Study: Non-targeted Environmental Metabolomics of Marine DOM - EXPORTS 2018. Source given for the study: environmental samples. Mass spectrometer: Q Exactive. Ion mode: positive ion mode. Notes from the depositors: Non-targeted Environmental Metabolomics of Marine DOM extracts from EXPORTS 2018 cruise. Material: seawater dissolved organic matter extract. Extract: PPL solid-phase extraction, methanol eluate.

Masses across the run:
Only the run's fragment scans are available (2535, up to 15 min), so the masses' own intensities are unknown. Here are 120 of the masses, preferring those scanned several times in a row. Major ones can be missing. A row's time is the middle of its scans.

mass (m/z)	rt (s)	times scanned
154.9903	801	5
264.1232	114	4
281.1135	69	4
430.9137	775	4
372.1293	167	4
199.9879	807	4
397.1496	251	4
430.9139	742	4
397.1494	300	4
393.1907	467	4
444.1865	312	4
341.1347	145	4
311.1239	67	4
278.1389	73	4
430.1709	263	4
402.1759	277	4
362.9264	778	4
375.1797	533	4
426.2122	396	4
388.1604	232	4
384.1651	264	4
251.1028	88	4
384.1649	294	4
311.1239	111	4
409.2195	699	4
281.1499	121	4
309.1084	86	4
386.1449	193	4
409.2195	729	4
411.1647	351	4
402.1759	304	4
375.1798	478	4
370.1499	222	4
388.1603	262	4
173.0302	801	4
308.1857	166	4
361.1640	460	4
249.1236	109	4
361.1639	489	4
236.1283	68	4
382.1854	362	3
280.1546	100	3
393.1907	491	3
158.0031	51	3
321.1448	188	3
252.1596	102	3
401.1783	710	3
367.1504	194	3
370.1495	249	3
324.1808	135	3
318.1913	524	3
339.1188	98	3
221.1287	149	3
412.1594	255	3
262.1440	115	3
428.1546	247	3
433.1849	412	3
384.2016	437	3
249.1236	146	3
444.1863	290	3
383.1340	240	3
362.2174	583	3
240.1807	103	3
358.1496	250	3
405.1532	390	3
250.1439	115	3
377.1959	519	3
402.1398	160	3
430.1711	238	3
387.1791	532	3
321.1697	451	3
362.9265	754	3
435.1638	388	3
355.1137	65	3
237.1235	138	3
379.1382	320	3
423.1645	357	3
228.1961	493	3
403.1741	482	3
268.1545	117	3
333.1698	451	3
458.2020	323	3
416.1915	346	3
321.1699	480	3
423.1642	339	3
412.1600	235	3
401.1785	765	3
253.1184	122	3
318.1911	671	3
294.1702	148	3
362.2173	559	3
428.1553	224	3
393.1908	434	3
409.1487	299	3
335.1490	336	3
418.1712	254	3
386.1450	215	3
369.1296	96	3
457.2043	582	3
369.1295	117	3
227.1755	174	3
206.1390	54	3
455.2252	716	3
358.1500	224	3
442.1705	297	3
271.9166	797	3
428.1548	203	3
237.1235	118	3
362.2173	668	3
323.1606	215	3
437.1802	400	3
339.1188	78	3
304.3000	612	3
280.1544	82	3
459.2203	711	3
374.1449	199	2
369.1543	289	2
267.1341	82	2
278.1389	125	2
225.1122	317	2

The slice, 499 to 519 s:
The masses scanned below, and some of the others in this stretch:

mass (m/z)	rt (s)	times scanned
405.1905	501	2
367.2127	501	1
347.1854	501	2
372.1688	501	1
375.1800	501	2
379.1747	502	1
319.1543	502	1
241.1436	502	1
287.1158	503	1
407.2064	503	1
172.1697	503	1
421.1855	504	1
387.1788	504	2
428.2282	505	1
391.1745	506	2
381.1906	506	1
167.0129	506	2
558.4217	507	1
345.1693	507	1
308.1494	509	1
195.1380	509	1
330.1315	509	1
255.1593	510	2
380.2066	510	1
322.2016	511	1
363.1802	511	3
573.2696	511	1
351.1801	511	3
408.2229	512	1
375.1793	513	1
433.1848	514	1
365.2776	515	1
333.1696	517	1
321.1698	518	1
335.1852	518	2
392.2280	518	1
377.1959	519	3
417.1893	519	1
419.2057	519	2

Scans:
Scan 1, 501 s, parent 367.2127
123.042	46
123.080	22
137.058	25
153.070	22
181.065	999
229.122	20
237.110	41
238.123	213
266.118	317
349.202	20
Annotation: Candidate ion formulas, none certain: C21H27N4O2+, score 0.89. Top candidate: [M+H]+ of C21H26N4O2. Assuming C21H27N4O2+: fragments: 266.118 C17H16NO2+, 238.123 C16H16NO+, 181.065 C13H9O+. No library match.

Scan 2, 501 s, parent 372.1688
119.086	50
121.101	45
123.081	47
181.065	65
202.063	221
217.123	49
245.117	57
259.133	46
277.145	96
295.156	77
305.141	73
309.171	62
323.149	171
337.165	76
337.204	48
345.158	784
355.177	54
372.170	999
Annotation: Likely formula C21H23N3O2 ([M+Na]+, ion C21H23N3NaO2+). Another ion of the same compound would help confirm this. Estimated probability 0.81.
Peaks: 372.170 C21H23N3NaO2+ (precursor) | 345.158 C20H22N2NaO2+ loss of HCN | 277.145 C17H20NNaO+• | 217.123 C14H17O2+ | 202.063 C13H9NNa+ | 181.065 C13H9O+ | 123.081 C8H11O+ | 121.101 C9H13+ | 119.086 C9H11+

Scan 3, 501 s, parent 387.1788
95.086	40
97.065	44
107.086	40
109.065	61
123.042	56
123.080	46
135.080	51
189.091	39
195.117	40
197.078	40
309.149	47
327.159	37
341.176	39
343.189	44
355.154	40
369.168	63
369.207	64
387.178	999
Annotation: Tentative composition C20H28NaO6+. This scan alone may not settle the call. Estimated probability 0.74.
Peaks: 387.178 C20H28NaO6+ (precursor) | 369.168 C20H26NaO5+ loss of H2O | 343.189 C19H28NaO4+ loss of CO2 | 327.159 C20H23O4+ | 309.149 C20H21O3+ | 197.078 C8H14NaO4+ | 195.117 C15H15+ | 189.091 C12H13O2+ | 135.080 C9H11O+ | 123.080 C8H11O+ | 123.042 C5H8NaO2+ | 109.065 C7H9O+ | 107.086 C8H11+ | 97.065 C6H9O+ | 95.086 C7H11+

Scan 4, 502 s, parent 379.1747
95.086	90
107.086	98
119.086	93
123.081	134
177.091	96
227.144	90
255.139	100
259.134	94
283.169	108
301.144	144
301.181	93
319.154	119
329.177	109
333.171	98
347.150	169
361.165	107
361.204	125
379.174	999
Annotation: The ion is C20H27O7+. Estimated probability 0.98.
Peaks: 379.174 C20H27O7+ (precursor) | 361.165 C20H25O6+ loss of H2O | 347.150 C19H23O6+ loss of CH4O | 333.171 C19H25O5+ loss of CH2O2 | 319.154 C18H23O5+ loss of C2H4O2 | 301.181 C19H25O3+ loss of CH2O4 | 301.144 C18H21O4+ loss of C2H6O3 | 283.169 C19H23O2+ loss of CH4O5 | 255.139 C17H19O2+ | 227.144 C16H19O+ | 177.091 C11H13O2+ | 123.081 C8H11O+ | 119.086 C9H11+ | 107.086 C8H11+ | 95.086 C7H11+

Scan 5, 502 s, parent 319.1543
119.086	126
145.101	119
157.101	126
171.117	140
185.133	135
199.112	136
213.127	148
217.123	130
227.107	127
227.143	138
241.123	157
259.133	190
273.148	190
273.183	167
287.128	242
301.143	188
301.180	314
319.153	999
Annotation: Tentative composition C18H23O5+. Estimated probability 0.83.
Peaks: 319.153 C18H23O5+ (precursor) | 301.143 C18H21O4+ loss of H2O | 287.128 C17H19O4+ loss of CH4O | 273.148 C17H21O3+ loss of CH2O2 | 259.133 C16H19O3+ loss of C2H4O2 | 241.123 C16H17O2+ loss of C2H6O3 | 227.143 C16H19O+ loss of C2H4O4 | 227.107 C15H15O2+ loss of C3H8O3 | 217.123 C14H17O2+ | 213.127 C15H17O+ | 199.112 C14H15O+ | 185.133 C14H17+ | 171.117 C13H15+ | 157.101 C12H13+ | 145.101 C11H13+ | 119.086 C9H11+

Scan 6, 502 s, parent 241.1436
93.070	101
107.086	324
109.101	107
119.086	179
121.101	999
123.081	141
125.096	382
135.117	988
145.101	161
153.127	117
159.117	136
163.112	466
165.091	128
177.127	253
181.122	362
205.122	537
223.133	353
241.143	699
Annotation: Likely formula C13H20O4 ([M+H]+, ion C13H21O4+). Estimated probability 0.96.
Peaks: 241.143 C13H21O4+ (precursor) | 223.133 C13H19O3+ loss of H2O | 205.122 C13H17O2+ loss of 2 H2O | 181.122 C11H17O2+ loss of C2H4O2 | 177.127 C12H17O+ loss of CH2O2 + H2O | 165.091 C10H13O2+ loss of C3H8O2 | 163.112 C11H15O+ loss of C2H6O3 | 159.117 C12H15+ | 153.127 C10H17O+ loss of C3H4O3 | 145.101 C11H13+ | 135.117 C10H15+ | 125.096 C8H13O+ | 123.081 C8H11O+ | 121.101 C9H13+ | 119.086 C9H11+ | 109.101 C8H13+ | 107.086 C8H11+ | 93.070 C7H9+

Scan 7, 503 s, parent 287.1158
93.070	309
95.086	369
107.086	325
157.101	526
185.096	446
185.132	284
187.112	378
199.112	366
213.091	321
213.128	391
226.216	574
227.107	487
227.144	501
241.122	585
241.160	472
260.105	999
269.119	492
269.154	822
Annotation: Losses from the precursor: HCN to 260.105. Low-mass fragments fit 157.101 C12H13+, 107.086 C8H11+, 95.086 C7H11+, 93.070 C7H9+. No formula scored well. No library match.

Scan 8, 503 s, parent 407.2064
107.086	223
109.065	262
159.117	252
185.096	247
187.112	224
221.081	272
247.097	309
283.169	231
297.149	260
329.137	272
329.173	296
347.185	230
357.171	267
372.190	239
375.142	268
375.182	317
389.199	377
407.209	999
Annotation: Likely formula C22H30O7 ([M+H]+, ion C22H31O7+). Estimated probability 0.83.
Peaks: 407.209 C22H31O7+ (precursor) | 347.185 C20H27O5+ loss of C2H4O2 | 297.149 C19H21O3+ | 283.169 C19H23O2+ | 247.097 C14H15O4+ | 221.081 C12H13O4+ | 187.112 C13H15O+ | 185.096 C13H13O+ | 159.117 C12H15+ | 109.065 C7H9O+ | 107.086 C8H11+

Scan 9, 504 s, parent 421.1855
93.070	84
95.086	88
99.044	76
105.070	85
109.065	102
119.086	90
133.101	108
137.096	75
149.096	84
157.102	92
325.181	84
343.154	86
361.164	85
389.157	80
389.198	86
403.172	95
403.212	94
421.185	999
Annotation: The ion is C22H29O8+. Estimated probability 0.98.
Peaks: 421.185 C22H29O8+ (precursor) | 361.164 C20H25O6+ loss of C2H4O2 | 343.154 C20H23O5+ loss of C2H6O3 | 325.181 C21H25O3+ loss of CH4O5 | 157.102 C12H13+ | 149.096 C10H13O+ | 137.096 C9H13O+ | 133.101 C10H13+ | 119.086 C9H11+ | 109.065 C7H9O+ | 105.070 C8H9+ | 99.044 C5H7O2+ | 95.086 C7H11+ | 93.070 C7H9+

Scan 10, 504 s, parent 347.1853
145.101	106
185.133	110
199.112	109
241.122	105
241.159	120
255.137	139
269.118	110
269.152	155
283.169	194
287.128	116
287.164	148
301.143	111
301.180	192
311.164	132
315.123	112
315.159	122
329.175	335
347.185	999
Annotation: The ion is C20H27O5+. Estimated probability 0.99.
Peaks: 347.185 C20H27O5+ (precursor) | 329.175 C20H25O4+ loss of H2O | 315.159 C19H23O4+ loss of CH4O | 311.164 C20H23O3+ loss of 2 H2O | 301.180 C19H25O3+ loss of CH2O2 | 301.143 C18H21O4+ loss of C2H6O | 287.164 C18H23O3+ loss of C2H4O2 | 287.128 C17H19O4+ loss of C3H8O | 283.169 C19H23O2+ loss of CH2O2 + H2O | 269.118 C17H17O3+ | 255.137 C17H19O2+ loss of C3H8O3 | 241.159 C17H21O+ | 241.122 C16H17O2+ | 199.112 C14H15O+ | 185.133 C14H17+ | 145.101 C11H13+

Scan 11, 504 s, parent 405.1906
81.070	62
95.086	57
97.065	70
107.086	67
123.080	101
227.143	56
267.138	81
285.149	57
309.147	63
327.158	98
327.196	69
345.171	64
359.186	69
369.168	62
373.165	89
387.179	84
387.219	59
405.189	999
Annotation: Likely formula C22H28O7 ([M+H]+, ion C22H29O7+). Estimated probability 0.83. Likely class: Prenol lipids.
Peaks: 405.189 C22H29O7+ (precursor) | 373.165 C21H25O6+ loss of CH4O | 359.186 C21H27O5+ loss of CH2O2 | 345.171 C20H25O5+ loss of C2H4O2 | 327.196 C21H27O3+ loss of CH2O4 | 327.158 C20H23O4+ loss of C2H6O3 | 285.149 C18H21O3+ | 267.138 C18H19O2+ | 227.143 C16H19O+ | 123.080 C8H11O+ | 107.086 C8H11+ | 97.065 C6H9O+ | 95.086 C7H11+ | 81.070 C6H9+

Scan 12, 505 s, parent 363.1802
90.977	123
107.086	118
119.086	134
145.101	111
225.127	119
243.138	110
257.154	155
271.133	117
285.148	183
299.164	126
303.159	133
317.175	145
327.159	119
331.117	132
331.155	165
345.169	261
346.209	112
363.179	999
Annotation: The ion is C20H27O6+. Estimated probability 1.00.
Peaks: 363.179 C20H27O6+ (precursor) | 345.169 C20H25O5+ loss of H2O | 331.155 C19H23O5+ loss of CH4O | 327.159 C20H23O4+ loss of 2 H2O | 317.175 C19H25O4+ loss of CH2O2 | 303.159 C18H23O4+ loss of C2H4O2 | 299.164 C19H23O3+ loss of CH2O2 + H2O | 285.148 C18H21O3+ loss of C2H6O3 | 271.133 C17H19O3+ loss of C3H8O3 | 257.154 C17H21O2+ | 243.138 C16H19O2+ | 225.127 C16H17O+ | 145.101 C11H13+ | 119.086 C9H11+ | 107.086 C8H11+

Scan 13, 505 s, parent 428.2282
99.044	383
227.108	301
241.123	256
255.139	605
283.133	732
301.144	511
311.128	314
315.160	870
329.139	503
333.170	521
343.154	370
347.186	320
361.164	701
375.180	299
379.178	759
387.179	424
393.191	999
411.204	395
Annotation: Likely formula C21H30O8 ([M+NH4]+, ion C21H34NO8+). Estimated probability 0.97.
Peaks: 393.191 C21H29O7+ loss of H2O + NH3 | 375.180 C21H27O6+ loss of 2 H2O + NH3 | 361.164 C20H25O6+ | 347.186 C20H27O5+ | 343.154 C20H23O5+ | 333.170 C19H25O5+ | 329.139 C19H21O5+ | 315.160 C19H23O4+ | 311.128 C19H19O4+ | 301.144 C18H21O4+ | 283.133 C18H19O3+ | 99.044 C5H7O2+

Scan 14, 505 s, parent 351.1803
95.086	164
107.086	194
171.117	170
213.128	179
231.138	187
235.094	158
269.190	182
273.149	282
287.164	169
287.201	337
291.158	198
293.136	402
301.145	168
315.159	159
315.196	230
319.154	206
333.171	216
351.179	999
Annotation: The ion is C19H27O6+. This scan alone may not settle the call. Estimated probability 0.91.
Peaks: 351.179 C19H27O6+ (precursor) | 333.171 C19H25O5+ loss of H2O | 319.154 C18H23O5+ loss of CH4O | 315.159 C19H23O4+ loss of 2 H2O | 291.158 C17H23O4+ loss of C2H4O2 | 287.164 C18H23O3+ loss of CH2O2 + H2O | 273.149 C17H21O3+ loss of C2H6O3 | 231.138 C15H19O2+ | 213.128 C15H17O+ | 171.117 C13H15+ | 107.086 C8H11+ | 95.086 C7H11+

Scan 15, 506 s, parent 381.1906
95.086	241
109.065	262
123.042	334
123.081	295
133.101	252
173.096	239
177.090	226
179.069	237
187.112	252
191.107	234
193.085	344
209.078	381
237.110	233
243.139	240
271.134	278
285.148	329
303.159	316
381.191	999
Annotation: The ion is C20H29O7+. Another ion of the same compound would help confirm this. Estimated probability 0.91.
Peaks: 381.191 C20H29O7+ (precursor) | 303.159 C18H23O4+ loss of C2H6O3 | 285.148 C18H21O3+ | 271.134 C17H19O3+ | 243.139 C16H19O2+ | 191.107 C12H15O2+ | 187.112 C13H15O+ | 173.096 C12H13O+ | 133.101 C10H13+ | 123.081 C8H11O+ | 109.065 C7H9O+ | 95.086 C7H11+

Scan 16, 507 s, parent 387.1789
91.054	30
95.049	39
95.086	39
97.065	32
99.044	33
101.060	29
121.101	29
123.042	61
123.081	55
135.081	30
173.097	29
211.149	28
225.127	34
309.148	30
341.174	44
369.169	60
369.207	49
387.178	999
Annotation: Tentative composition C20H28NaO6+. This scan alone may not settle the call. Estimated probability 0.77.
Peaks: 387.178 C20H28NaO6+ (precursor) | 369.169 C20H26NaO5+ loss of H2O | 309.148 C20H21O3+ | 225.127 C16H17O+ | 211.149 C16H19+ | 173.097 C12H13O+ | 135.081 C9H11O+ | 123.081 C8H11O+ | 123.042 C5H8NaO2+ | 121.101 C9H13+ | 101.060 C5H9O2+ | 99.044 C5H7O2+ | 97.065 C6H9O+ | 95.086 C7H11+ | 95.049 C6H7O+ | 91.054 C7H7+

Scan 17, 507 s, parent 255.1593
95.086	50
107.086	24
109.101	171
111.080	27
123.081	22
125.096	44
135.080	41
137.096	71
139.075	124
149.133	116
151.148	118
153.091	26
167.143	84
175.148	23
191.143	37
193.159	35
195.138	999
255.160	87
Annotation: The ion is C14H23O4+. Estimated probability 0.99.
Peaks: 255.160 C14H23O4+ (precursor) | 195.138 C12H19O2+ loss of C2H4O2 | 167.143 C11H19O+ loss of C3H4O3 | 151.148 C11H19+ | 149.133 C11H17+ | 139.075 C8H11O2+ | 137.096 C9H13O+ | 135.080 C9H11O+ | 125.096 C8H13O+ | 109.101 C8H13+ | 95.086 C7H11+

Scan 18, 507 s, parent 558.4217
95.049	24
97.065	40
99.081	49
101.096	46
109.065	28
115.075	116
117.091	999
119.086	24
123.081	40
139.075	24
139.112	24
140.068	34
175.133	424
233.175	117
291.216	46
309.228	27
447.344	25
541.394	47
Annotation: [M+NH4]+ of C27H56O10; best candidate, uncertain: PPG (9), CC(O)COC(C)COC(C)COC(C)COC(C)COC(C)COC(C)COC(C)COC(C)CO. Estimated probability 0.66. Likely class: Organooxygen compounds.
Structure candidates for C27H56O10 [M+NH4]+, most likely first: 66% PPG (9), CC(O)COC(C)COC(C)COC(C)COC(C)COC(C)COC(C)COC(C)COC(C)CO | 34% none of these
Peaks: 541.394 C27H57O10+ loss of NH3 | 291.216 C15H31O5+ | 233.175 C12H25O4+ | 175.133 C9H19O3+ | 117.091 C6H13O2+ | 115.075 C6H11O2+ | 101.096 C6H13O+ | 99.081 C6H11O+

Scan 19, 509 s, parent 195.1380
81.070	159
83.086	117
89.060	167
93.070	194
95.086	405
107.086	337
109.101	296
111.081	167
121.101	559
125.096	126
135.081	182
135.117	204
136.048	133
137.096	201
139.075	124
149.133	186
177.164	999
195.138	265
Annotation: Likely formula C12H18O2 ([M+H]+, ion C12H19O2+). Estimated probability 0.86.
Peaks: 195.138 C12H19O2+ (precursor) | 149.133 C11H17+ loss of CH2O2 | 139.075 C8H11O2+ loss of C4H8 | 137.096 C9H13O+ loss of C3H6O | 135.117 C10H15+ loss of C2H4O2 | 135.081 C9H11O+ loss of C3H8O | 125.096 C8H13O+ loss of C4H6O | 121.101 C9H13+ loss of C3H6O2 | 111.081 C7H11O+ loss of C5H8O | 109.101 C8H13+ loss of C4H6O2 | 107.086 C8H11+ loss of C4H8O2 | 95.086 C7H11+ | 93.070 C7H9+ | 83.086 C6H11+ | 81.070 C6H9+

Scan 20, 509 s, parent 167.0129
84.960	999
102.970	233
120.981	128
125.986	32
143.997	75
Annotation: Likely inorganic or metal-containing ion. Estimated probability 0.80.

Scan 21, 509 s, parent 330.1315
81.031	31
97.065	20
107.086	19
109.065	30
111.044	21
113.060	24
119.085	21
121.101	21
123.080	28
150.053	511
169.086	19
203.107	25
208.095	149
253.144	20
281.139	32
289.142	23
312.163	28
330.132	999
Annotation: Likely formula C16H21NO5 ([M+Na]+, ion C16H21NNaO5+). Estimated probability 0.84. Likely class: Carboxylic acids and derivatives. Another ion of the same compound would help confirm this.
Peaks: 330.132 C16H21NNaO5+ (precursor) | 281.139 C15H21O5+ loss of CNNa | 208.095 C9H15NNaO3+ | 203.107 C13H15O2+ | 150.053 C6H9NNaO2+ | 123.080 C8H11O+ | 121.101 C9H13+ | 119.085 C9H11+ | 113.060 C6H9O2+ | 111.044 C6H7O2+ | 109.065 C7H9O+ | 81.031 C3H6NaO+

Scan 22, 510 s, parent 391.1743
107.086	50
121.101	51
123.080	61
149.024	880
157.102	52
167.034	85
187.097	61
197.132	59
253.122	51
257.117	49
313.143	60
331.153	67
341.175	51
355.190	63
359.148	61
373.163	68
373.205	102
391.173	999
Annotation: Candidate ion formulas, none certain: C21H27O7+, score 0.71. Top candidate: [M+H]+ of C21H26O7. Assuming C21H27O7+: fragments: 373.163 C21H25O6+, 359.148 C20H23O6+, 331.153 C19H23O5+, 313.143 C19H21O4+, 257.117 C16H17O3+, 253.122 C17H17O2+, 197.132 C15H17+, 187.097 C9H15O4+, 167.034 C8H7O4+, 157.102 C12H13+, 149.024 C8H5O3+, 123.080 C8H11O+, 121.101 C9H13+, 107.086 C8H11+. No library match.

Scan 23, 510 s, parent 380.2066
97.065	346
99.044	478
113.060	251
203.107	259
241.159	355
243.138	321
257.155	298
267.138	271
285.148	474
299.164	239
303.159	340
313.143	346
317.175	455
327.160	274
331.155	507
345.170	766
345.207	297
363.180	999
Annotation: Likely formula C20H26O6 ([M+NH4]+, ion C20H30NO6+). Estimated probability 0.94.
Peaks: 363.180 C20H27O6+ loss of NH3 | 345.170 C20H25O5+ loss of H2O + NH3 | 331.155 C19H23O5+ | 327.160 C20H23O4+ loss of 2 H2O + NH3 | 317.175 C19H25O4+ loss of CH5NO2 | 313.143 C19H21O4+ | 303.159 C18H23O4+ loss of C2H7NO2 | 299.164 C19H23O3+ | 285.148 C18H21O3+ | 267.138 C18H19O2+ | 243.138 C16H19O2+ | 241.159 C17H21O+ | 203.107 C13H15O2+ | 113.060 C6H9O2+ | 99.044 C5H7O2+ | 97.065 C6H9O+

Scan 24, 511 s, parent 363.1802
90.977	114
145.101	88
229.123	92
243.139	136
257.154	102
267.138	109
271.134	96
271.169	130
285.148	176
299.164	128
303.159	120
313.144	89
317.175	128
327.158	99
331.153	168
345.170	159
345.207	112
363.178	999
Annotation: The ion is C20H27O6+. Estimated probability 1.00.
Peaks: 363.178 C20H27O6+ (precursor) | 345.170 C20H25O5+ loss of H2O | 331.153 C19H23O5+ loss of CH4O | 327.158 C20H23O4+ loss of 2 H2O | 317.175 C19H25O4+ loss of CH2O2 | 313.144 C19H21O4+ | 303.159 C18H23O4+ loss of C2H4O2 | 299.164 C19H23O3+ loss of CH2O2 + H2O | 285.148 C18H21O3+ loss of C2H6O3 | 271.169 C18H23O2+ loss of C2H4O4 | 271.134 C17H19O3+ loss of C3H8O3 | 267.138 C18H19O2+ | 257.154 C17H21O2+ | 243.139 C16H19O2+ | 229.123 C15H17O2+ | 145.101 C11H13+

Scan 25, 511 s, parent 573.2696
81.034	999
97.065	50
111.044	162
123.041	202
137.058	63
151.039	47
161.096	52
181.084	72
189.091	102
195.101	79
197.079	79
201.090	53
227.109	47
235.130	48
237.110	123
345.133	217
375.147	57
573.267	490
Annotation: Likely formula C31H40O10 ([M+H]+, ion C31H41O10+). Estimated probability 0.85.
Peaks: 573.267 C31H41O10+ (precursor) | 345.133 C19H21O6+ | 201.090 C13H13O2+ | 189.091 C12H13O2+ | 161.096 C11H13O+ | 151.039 C8H7O3+ | 111.044 C6H7O2+ | 97.065 C6H9O+ | 81.034 C5H5O+

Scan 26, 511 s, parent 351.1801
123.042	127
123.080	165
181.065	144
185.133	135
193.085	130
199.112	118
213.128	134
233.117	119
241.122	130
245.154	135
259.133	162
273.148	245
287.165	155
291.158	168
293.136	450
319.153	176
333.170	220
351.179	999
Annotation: The ion is C19H27O6+. This scan alone may not settle the call. Estimated probability 0.91.
Peaks: 351.179 C19H27O6+ (precursor) | 333.170 C19H25O5+ loss of H2O | 319.153 C18H23O5+ loss of CH4O | 291.158 C17H23O4+ loss of C2H4O2 | 287.165 C18H23O3+ loss of CH2O2 + H2O | 273.148 C17H21O3+ loss of C2H6O3 | 259.133 C16H19O3+ loss of C3H8O3 | 245.154 C16H21O2+ | 241.122 C16H17O2+ | 233.117 C14H17O3+ | 213.128 C15H17O+ | 199.112 C14H15O+ | 185.133 C14H17+ | 181.065 C13H9O+ | 123.080 C8H11O+

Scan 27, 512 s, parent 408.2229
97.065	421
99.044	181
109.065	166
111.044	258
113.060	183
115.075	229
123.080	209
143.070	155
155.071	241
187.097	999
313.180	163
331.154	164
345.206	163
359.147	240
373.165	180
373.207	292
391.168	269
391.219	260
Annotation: The ion is C18H34NO9+. Estimated probability 0.98. Likely class: Carboxylic acids and derivatives.
Peaks: 187.097 C9H15O4+ | 155.071 C8H11O3+ | 143.070 C7H11O3+ | 123.080 C8H11O+ | 115.075 C6H11O2+ | 113.060 C6H9O2+ | 111.044 C6H7O2+ | 109.065 C7H9O+ | 99.044 C5H7O2+ | 97.065 C6H9O+

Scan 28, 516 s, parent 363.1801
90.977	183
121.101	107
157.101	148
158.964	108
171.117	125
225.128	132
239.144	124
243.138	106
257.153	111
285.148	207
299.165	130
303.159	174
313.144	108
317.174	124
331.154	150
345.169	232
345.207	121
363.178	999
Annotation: Likely formula C20H26O6 ([M+H]+, ion C20H27O6+). Estimated probability 0.83.
Peaks: 363.178 C20H27O6+ (precursor) | 345.169 C20H25O5+ loss of H2O | 331.154 C19H23O5+ loss of CH4O | 317.174 C19H25O4+ loss of CH2O2 | 313.144 C19H21O4+ | 303.159 C18H23O4+ loss of C2H4O2 | 299.165 C19H23O3+ loss of CH2O2 + H2O | 285.148 C18H21O3+ loss of C2H6O3 | 257.153 C17H21O2+ | 243.138 C16H19O2+ | 239.144 C17H19O+ | 225.128 C16H17O+ | 171.117 C13H15+ | 157.101 C12H13+ | 121.101 C9H13+

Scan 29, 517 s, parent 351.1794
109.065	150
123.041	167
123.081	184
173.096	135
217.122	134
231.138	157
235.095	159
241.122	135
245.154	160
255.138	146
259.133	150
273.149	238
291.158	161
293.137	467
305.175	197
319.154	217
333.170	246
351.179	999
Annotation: Likely formula C19H26O6 ([M+H]+, ion C19H27O6+). This scan alone may not settle the call. Estimated probability 0.83.
Peaks: 351.179 C19H27O6+ (precursor) | 333.170 C19H25O5+ loss of H2O | 319.154 C18H23O5+ loss of CH4O | 305.175 C18H25O4+ loss of CH2O2 | 273.149 C17H21O3+ loss of C2H6O3 | 259.133 C16H19O3+ loss of C3H8O3 | 255.138 C17H19O2+ | 245.154 C16H21O2+ | 241.122 C16H17O2+ | 231.138 C15H19O2+ | 217.122 C14H17O2+ | 173.096 C12H13O+ | 123.081 C8H11O+ | 109.065 C7H9O+

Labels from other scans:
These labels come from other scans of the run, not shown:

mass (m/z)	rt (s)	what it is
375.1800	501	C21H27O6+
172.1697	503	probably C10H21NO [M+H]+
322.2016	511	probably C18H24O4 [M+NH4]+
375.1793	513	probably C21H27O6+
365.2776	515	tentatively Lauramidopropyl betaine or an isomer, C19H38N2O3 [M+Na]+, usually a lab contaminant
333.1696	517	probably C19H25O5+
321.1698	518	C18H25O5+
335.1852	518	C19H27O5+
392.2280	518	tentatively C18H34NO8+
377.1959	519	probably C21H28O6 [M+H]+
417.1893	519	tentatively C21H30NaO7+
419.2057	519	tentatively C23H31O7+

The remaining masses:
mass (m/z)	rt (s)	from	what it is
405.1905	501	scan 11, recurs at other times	probably C22H28O7 [M+H]+ (perhaps background, or a peak's tail)
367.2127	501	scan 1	unlabelled
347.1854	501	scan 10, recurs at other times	C20H27O5+ (perhaps background, or a peak's tail)
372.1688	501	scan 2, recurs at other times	probably C21H23N3O2 [M+Na]+ (perhaps background, or a peak's tail)
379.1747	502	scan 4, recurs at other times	C20H27O7+ (perhaps background, or a peak's tail)
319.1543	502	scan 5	tentatively C18H23O5+
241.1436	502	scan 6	probably C13H20O4 [M+H]+
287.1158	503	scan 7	unlabelled
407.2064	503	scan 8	probably C22H30O7 [M+H]+
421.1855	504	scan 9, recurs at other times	C22H29O8+ (perhaps background, or a peak's tail)
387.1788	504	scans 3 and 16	tentatively C20H28NaO6+
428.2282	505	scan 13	probably C21H30O8 [M+NH4]+
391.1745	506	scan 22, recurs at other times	unlabelled (perhaps background, or a peak's tail)
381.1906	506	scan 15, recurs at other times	probably C20H29O7+ (perhaps background, or a peak's tail)
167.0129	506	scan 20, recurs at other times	probably an inorganic or metal-containing ion (perhaps background, or a peak's tail)
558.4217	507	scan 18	tentatively PPG (9), C27H56O10 [M+NH4]+, usually a lab contaminant
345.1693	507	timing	probably [M+H-H2O]+ of the molecule that gives 380.2066 (C20H26O6)
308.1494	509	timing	probably [M+H]+ of the molecule that gives 330.1315 (C16H21NO5)
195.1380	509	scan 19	probably C12H18O2 [M+H]+
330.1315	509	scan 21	probably C16H21NO5 [M+Na]+
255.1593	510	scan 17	C14H23O4+
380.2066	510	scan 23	probably C20H26O6 [M+NH4]+
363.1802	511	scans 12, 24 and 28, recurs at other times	probably C20H26O6 [M+H]+ (perhaps background, or a peak's tail)
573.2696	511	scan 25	probably C31H40O10 [M+H]+
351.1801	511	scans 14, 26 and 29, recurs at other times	probably C19H26O6 [M+H]+ (perhaps background, or a peak's tail)
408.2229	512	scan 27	C18H34NO9+
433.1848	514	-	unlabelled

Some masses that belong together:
- At 509 s, 2 masses probably come from one molecule, C16H21NO5: 330.1315 [M+Na]+ and 308.1494 [M+H]+.
- At 510 s, 2 masses probably come from one molecule, C20H26O6: 380.2066 [M+NH4]+ and 345.1693 [M+H-H2O]+.